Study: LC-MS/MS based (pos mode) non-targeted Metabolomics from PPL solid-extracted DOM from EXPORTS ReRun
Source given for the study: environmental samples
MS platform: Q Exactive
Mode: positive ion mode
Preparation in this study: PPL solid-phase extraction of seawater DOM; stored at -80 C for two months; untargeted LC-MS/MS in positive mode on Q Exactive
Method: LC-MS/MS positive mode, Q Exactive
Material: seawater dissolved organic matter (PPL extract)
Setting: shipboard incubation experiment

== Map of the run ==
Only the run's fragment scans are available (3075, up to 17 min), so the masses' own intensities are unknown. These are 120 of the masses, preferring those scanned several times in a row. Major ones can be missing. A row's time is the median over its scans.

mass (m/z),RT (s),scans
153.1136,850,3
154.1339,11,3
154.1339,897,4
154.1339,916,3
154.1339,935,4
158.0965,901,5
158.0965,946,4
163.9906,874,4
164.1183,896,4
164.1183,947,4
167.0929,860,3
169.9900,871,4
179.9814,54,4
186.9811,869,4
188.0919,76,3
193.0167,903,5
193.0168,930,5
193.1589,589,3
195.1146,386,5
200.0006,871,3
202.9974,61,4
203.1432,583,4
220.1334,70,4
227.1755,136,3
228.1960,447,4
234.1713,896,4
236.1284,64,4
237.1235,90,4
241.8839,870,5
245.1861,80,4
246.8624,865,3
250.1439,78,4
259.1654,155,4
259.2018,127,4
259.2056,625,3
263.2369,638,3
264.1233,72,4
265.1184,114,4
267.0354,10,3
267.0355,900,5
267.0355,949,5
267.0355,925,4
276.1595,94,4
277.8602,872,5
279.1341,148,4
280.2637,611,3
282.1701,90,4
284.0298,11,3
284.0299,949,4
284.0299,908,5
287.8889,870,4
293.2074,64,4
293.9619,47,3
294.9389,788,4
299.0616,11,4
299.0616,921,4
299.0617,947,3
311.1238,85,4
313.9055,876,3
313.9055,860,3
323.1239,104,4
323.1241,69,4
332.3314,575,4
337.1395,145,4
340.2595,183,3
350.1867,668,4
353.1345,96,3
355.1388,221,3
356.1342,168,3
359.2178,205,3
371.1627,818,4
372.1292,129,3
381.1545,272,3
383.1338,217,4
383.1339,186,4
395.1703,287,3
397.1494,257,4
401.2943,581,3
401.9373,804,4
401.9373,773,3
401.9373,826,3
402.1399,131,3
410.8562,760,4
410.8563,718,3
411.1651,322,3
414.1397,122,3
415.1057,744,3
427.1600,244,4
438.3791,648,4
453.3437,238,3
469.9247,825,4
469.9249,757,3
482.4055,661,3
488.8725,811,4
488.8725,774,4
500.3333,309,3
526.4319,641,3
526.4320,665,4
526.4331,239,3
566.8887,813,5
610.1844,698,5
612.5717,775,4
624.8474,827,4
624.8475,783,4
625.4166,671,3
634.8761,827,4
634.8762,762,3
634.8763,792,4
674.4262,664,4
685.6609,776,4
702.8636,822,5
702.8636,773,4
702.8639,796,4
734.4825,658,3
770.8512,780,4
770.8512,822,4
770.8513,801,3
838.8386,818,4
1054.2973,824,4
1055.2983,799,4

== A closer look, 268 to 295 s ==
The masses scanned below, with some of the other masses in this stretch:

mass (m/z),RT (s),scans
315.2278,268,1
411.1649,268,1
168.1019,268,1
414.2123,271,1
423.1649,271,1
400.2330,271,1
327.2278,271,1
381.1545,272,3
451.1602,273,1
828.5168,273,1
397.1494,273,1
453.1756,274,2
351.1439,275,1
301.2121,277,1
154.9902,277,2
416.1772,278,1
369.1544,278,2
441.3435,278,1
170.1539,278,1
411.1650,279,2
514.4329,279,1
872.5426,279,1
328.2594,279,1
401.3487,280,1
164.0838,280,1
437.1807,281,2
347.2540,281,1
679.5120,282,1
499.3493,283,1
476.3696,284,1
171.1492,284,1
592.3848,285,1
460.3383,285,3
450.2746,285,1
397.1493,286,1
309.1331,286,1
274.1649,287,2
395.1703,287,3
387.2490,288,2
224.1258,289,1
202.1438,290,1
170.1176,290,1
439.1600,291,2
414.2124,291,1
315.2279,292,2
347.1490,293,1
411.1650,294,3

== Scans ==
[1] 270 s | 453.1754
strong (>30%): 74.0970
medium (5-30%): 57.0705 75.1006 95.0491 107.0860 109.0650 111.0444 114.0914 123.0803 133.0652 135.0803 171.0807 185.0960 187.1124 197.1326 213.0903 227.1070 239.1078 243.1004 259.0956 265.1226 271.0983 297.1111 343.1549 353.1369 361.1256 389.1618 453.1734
Tentative composition C22H29O10+. This scan alone may not settle the call. Much of the strong signal is not assigned to this ion.

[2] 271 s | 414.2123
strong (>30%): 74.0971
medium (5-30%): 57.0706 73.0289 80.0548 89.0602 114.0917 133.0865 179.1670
Tentative composition C20H32NO8+.
Peaks:
133.0865 = C6H13O3+
89.0602 = C4H9O2+
73.0289 = C3H5O2+
57.0706 = C4H9+

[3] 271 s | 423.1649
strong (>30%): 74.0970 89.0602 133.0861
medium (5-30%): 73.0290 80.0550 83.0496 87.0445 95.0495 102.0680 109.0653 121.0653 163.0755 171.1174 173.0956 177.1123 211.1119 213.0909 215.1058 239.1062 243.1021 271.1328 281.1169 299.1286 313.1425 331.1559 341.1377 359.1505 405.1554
Tentative composition C21H27O9+.
Peaks:
405.1554 = C21H25O8+
359.1505 = C20H23O6+
331.1559 = C19H23O5+
299.1286 = C18H19O4+
271.1328 = C17H19O3+
243.1021 = C15H15O3+
213.0909 = C14H13O2+
211.1119 = C15H15O+
177.1123 = C8H17O4+
171.1174 = C13H15+
163.0755 = C10H11O2+
133.0861 = C6H13O3+
121.0653 = C8H9O+
109.0653 = C7H9O+
95.0495 = C6H7O+
89.0602 = C4H9O2+
87.0445 = C4H7O2+
83.0496 = C5H7O+
73.0290 = C3H5O2+

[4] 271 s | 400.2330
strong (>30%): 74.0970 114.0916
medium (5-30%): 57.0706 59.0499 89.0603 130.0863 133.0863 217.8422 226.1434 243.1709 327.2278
Tentative composition C20H34NO7+. This scan alone may not settle the call.
Peaks:
133.0863 = C6H13O3+
89.0603 = C4H9O2+
59.0499 = C3H7O+
57.0706 = C4H9+

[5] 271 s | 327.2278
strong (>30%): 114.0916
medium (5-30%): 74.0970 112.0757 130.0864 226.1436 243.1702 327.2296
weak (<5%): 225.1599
The ion is C17H31N2O4+.
Peaks:
327.2296 = C17H31N2O4+ (precursor)
243.1702 = C12H23N2O3+
226.1436 = C12H20NO3+
225.1599 = C12H21N2O2+
130.0864 = C6H12NO2+
114.0916 = C6H12NO+
112.0757 = C6H10NO+
74.0970 = C4H12N+

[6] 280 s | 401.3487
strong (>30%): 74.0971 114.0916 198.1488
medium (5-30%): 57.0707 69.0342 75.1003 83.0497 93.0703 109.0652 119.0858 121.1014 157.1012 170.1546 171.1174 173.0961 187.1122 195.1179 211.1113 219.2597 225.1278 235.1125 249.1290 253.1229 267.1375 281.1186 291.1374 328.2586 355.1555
By mass alone: 171.1174 C13H15+, 170.1546 C10H20NO+, 121.1014 C9H13+, 119.0858 C9H11+, 114.0916 C6H12NO+, 109.0652 C7H9O+, 93.0703 C7H9+, 83.0497 C5H7O+, 74.0971 C4H12N+. Formula: undetermined. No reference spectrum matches.

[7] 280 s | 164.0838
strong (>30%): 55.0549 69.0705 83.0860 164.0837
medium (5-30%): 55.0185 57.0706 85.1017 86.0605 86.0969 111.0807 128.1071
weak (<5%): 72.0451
Precursor loses HCl to 128.1071. By mass alone: 128.1071 C7H14NO+, 111.0807 C7H11O+, 86.0969 C5H12N+, 86.0605 C4H8NO+, 85.1017 C6H13+, 83.0860 C6H11+, 69.0705 C5H9+. Often a marker: 86.0969 (leucine or isoleucine immonium); isomers are possible. Formula: undetermined. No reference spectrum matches.

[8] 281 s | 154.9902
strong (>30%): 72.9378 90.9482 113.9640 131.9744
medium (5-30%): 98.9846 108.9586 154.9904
Reads as inorganic or metal-containing ion.

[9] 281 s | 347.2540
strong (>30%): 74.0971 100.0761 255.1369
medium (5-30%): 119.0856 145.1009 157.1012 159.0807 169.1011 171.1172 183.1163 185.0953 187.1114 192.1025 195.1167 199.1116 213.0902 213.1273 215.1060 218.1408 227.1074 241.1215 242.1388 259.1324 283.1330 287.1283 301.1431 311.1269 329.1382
By mass alone: 119.0856 C9H11+, 100.0761 C5H10NO+, 74.0971 C4H12N+. Formula: undetermined. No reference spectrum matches.

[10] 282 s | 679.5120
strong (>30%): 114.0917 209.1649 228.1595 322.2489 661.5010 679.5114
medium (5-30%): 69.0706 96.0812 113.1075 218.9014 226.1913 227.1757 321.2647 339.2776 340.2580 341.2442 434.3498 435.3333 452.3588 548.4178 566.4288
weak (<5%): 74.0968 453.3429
The ion is C36H67N6O6+. Class: Lactams.
Peaks:
679.5114 = C36H67N6O6+ (precursor)
566.4288 = C30H56N5O5+
548.4178 = C30H54N5O4+
435.3333 = C24H43N4O3+
341.2442 = C18H33N2O4+
322.2489 = C16H30N6O+•
321.2647 = C17H37O5+
228.1595 = C12H22NO3+
227.1757 = C12H23N2O2+
226.1913 = C12H24N3O+
209.1649 = C12H21N2O+
114.0917 = C6H12NO+
113.1075 = C6H13N2+
96.0812 = C6H10N+
74.0968 = C4H12N+
69.0706 = C5H9+

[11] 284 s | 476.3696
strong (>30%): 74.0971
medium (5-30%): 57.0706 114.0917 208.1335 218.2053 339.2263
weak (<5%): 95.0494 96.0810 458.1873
By mass alone: 114.0917 C6H12NO+, 74.0971 C4H12N+. Formula candidates: C24H50N3O6+ 0.11. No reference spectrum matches.

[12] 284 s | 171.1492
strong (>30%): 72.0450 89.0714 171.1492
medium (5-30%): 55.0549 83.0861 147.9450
Ion C9H19N2O+, likely [M+H]+ of C9H18N2O; structure open.
Possible structures for C9H18N2O [M+H]+ (probability):
3-Cyclohexyl-1,1-dimethylurea, CN(C)C(=O)NC1CCCCC1 (14%)
none of these (86%)
Peaks:
171.1492 = C9H19N2O+ (precursor)
89.0714 = C3H9N2O+
83.0861 = C6H11+
72.0450 = C3H6NO+
55.0549 = C4H7+

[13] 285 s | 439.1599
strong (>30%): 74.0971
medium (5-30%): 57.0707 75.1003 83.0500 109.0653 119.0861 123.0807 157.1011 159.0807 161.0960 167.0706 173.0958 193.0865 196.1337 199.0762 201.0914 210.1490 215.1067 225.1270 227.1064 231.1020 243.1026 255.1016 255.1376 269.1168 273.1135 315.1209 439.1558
Tentative composition C21H27O10+.

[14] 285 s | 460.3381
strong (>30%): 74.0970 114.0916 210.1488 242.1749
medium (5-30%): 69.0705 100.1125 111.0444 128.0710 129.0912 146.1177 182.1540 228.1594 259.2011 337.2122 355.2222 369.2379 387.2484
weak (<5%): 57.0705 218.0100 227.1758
Ion C23H46N3O6+, likely [M+NH4]+ of C23H42N2O6; structure open.
Peaks:
242.1749 = C13H24NO3+
228.1594 = C12H22NO3+
227.1758 = C12H23N2O2+
210.1488 = C12H20NO2+
182.1540 = C11H20NO+
146.1177 = C7H16NO2+
129.0912 = C7H13O2+
128.0710 = C6H10NO2+
114.0916 = C6H12NO+
111.0444 = C6H7O2+
100.1125 = C6H14N+
74.0970 = C4H12N+
69.0705 = C5H9+
57.0705 = C4H9+

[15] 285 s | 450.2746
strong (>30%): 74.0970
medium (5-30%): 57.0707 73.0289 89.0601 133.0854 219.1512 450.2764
By mass alone: 89.0601 C4H9O2+, 74.0970 C4H12N+, 73.0289 C3H5O2+. Often a marker: 89.0601 (polyethylene glycol unit); isomers are possible. Formula: undetermined. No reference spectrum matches.

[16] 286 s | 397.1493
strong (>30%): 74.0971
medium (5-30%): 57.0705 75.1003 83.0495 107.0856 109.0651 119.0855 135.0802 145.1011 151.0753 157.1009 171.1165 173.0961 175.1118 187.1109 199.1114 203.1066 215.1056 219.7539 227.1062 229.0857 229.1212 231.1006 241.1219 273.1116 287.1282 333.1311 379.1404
Ion C19H25O9+, likely [M+H]+ of C19H24O9; structure open.
Peaks:
379.1404 = C19H23O8+
287.1282 = C17H19O4+
229.0857 = C14H13O3+
203.1066 = C13H15O2+
175.1118 = C12H15O+
173.0961 = C12H13O+
171.1165 = C13H15+
157.1009 = C12H13+
151.0753 = C9H11O2+
145.1011 = C11H13+
135.0802 = C9H11O+
119.0855 = C9H11+
109.0651 = C7H9O+
107.0856 = C8H11+
83.0495 = C5H7O+
57.0705 = C4H9+

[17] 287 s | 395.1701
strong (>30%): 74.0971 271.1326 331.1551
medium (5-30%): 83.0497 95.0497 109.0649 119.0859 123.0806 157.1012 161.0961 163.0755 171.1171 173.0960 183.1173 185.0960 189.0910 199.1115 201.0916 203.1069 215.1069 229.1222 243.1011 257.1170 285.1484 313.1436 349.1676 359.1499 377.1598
Ion C20H27O8+, likely [M+H]+ of C20H26O8; structure open.
Possible structures for C20H26O8 [M+H]+ (probability):
Glaucarubolone, CC1=CC(=O)C(O)C2(C)C1CC1OC(=O)C(O)C3C(C)C(O)C4(O)OCC13C42 (16%)
none of these (84%)
Peaks:
377.1598 = C20H25O7+
359.1499 = C20H23O6+
331.1551 = C19H23O5+
313.1436 = C19H21O4+
229.1222 = C15H17O2+
215.1069 = C14H15O2+
203.1069 = C13H15O2+
201.0916 = C13H13O2+
199.1115 = C14H15O+
189.0910 = C12H13O2+
185.0960 = C13H13O+
183.1173 = C14H15+
173.0960 = C12H13O+
171.1171 = C13H15+
163.0755 = C10H11O2+
161.0961 = C11H13O+
157.1012 = C12H13+
123.0806 = C8H11O+
119.0859 = C9H11+
109.0649 = C7H9O+
95.0497 = C6H7O+
83.0497 = C5H7O+

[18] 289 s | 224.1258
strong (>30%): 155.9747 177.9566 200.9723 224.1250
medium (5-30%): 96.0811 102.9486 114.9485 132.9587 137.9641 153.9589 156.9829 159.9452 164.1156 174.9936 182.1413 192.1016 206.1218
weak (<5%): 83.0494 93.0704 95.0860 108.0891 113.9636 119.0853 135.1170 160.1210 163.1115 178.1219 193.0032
The ion is C10H19NNaO3+. Another ion of the same compound would help confirm this. Much of the strong signal is not assigned to this ion.

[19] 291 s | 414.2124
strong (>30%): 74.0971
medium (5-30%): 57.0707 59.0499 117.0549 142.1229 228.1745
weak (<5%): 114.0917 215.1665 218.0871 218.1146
Tentative composition C20H32NO8+.
Peaks:
228.1745 = C16H22N+
142.1229 = C8H16NO+
117.0549 = C5H9O3+
114.0917 = C6H12NO+
74.0971 = C4H12N+
59.0499 = C3H7O+
57.0707 = C4H9+

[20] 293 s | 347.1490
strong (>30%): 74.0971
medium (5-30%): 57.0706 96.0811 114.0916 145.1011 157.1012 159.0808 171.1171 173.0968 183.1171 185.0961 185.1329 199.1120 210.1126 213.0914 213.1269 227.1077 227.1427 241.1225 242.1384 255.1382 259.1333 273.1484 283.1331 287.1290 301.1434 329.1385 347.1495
Ion C19H23O6+, likely [M+H]+ of C19H22O6; structure open.
Peaks:
347.1495 = C19H23O6+ (precursor)
329.1385 = C19H21O5+
287.1290 = C17H19O4+
283.1331 = C18H19O3+
259.1333 = C16H19O3+
255.1382 = C17H19O2+
241.1225 = C16H17O2+
227.1077 = C15H15O2+
213.0914 = C14H13O2+
199.1120 = C14H15O+
185.1329 = C14H17+
185.0961 = C13H13O+
183.1171 = C14H15+
173.0968 = C12H13O+
171.1171 = C13H15+
159.0808 = C11H11O+
157.1012 = C12H13+
145.1011 = C11H13+
57.0706 = C4H9+

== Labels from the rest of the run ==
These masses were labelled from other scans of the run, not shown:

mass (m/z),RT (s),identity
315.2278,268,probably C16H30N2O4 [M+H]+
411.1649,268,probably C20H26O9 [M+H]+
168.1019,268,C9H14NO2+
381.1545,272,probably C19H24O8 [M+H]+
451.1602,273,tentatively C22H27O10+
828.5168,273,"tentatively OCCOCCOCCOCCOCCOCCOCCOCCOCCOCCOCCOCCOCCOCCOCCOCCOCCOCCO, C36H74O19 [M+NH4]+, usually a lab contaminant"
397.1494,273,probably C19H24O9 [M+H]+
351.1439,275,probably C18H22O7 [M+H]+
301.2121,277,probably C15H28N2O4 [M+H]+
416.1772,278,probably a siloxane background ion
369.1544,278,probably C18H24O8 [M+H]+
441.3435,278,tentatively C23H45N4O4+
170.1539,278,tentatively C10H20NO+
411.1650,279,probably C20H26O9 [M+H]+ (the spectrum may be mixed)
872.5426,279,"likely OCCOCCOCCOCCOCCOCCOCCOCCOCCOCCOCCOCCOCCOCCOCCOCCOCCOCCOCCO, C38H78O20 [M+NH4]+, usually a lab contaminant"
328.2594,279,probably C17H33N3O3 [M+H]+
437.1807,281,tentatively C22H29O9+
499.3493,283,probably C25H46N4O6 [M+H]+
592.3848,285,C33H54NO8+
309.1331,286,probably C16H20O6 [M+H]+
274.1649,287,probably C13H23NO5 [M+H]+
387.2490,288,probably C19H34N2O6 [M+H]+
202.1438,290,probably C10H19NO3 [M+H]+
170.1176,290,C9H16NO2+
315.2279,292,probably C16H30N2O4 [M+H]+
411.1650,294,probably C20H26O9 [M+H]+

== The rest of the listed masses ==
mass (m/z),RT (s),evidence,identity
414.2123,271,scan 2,tentatively C20H32NO8+
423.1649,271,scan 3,tentatively C21H27O9+
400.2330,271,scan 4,tentatively C20H34NO7+
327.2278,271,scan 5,C17H31N2O4+
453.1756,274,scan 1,tentatively C22H29O10+ (the spectrum may be mixed)
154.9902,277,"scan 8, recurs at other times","probably an inorganic or metal-containing ion (perhaps background, or a peak's tail)"
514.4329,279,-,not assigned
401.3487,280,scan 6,not assigned
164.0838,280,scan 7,not assigned
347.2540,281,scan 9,not assigned
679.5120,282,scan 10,C36H67N6O6+
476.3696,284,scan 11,not assigned
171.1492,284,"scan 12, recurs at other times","probably C9H18N2O [M+H]+ (perhaps background, or a peak's tail)"
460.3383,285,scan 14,probably C23H42N2O6 [M+NH4]+
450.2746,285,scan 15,not assigned
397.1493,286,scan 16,probably C19H24O9 [M+H]+
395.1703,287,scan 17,probably C20H26O8 [M+H]+
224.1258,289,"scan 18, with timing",probably [M+Na]+ of the molecule that gives 202.1438 (C10H19NO3)
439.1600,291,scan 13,tentatively C21H27O10+
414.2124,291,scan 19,tentatively C20H32NO8+
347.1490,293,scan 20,probably C19H22O6 [M+H]+

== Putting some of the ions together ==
- At 290 s, 2 masses probably come from one molecule, C10H19NO3: 202.1438 [M+H]+ and 224.1258 [M+Na]+.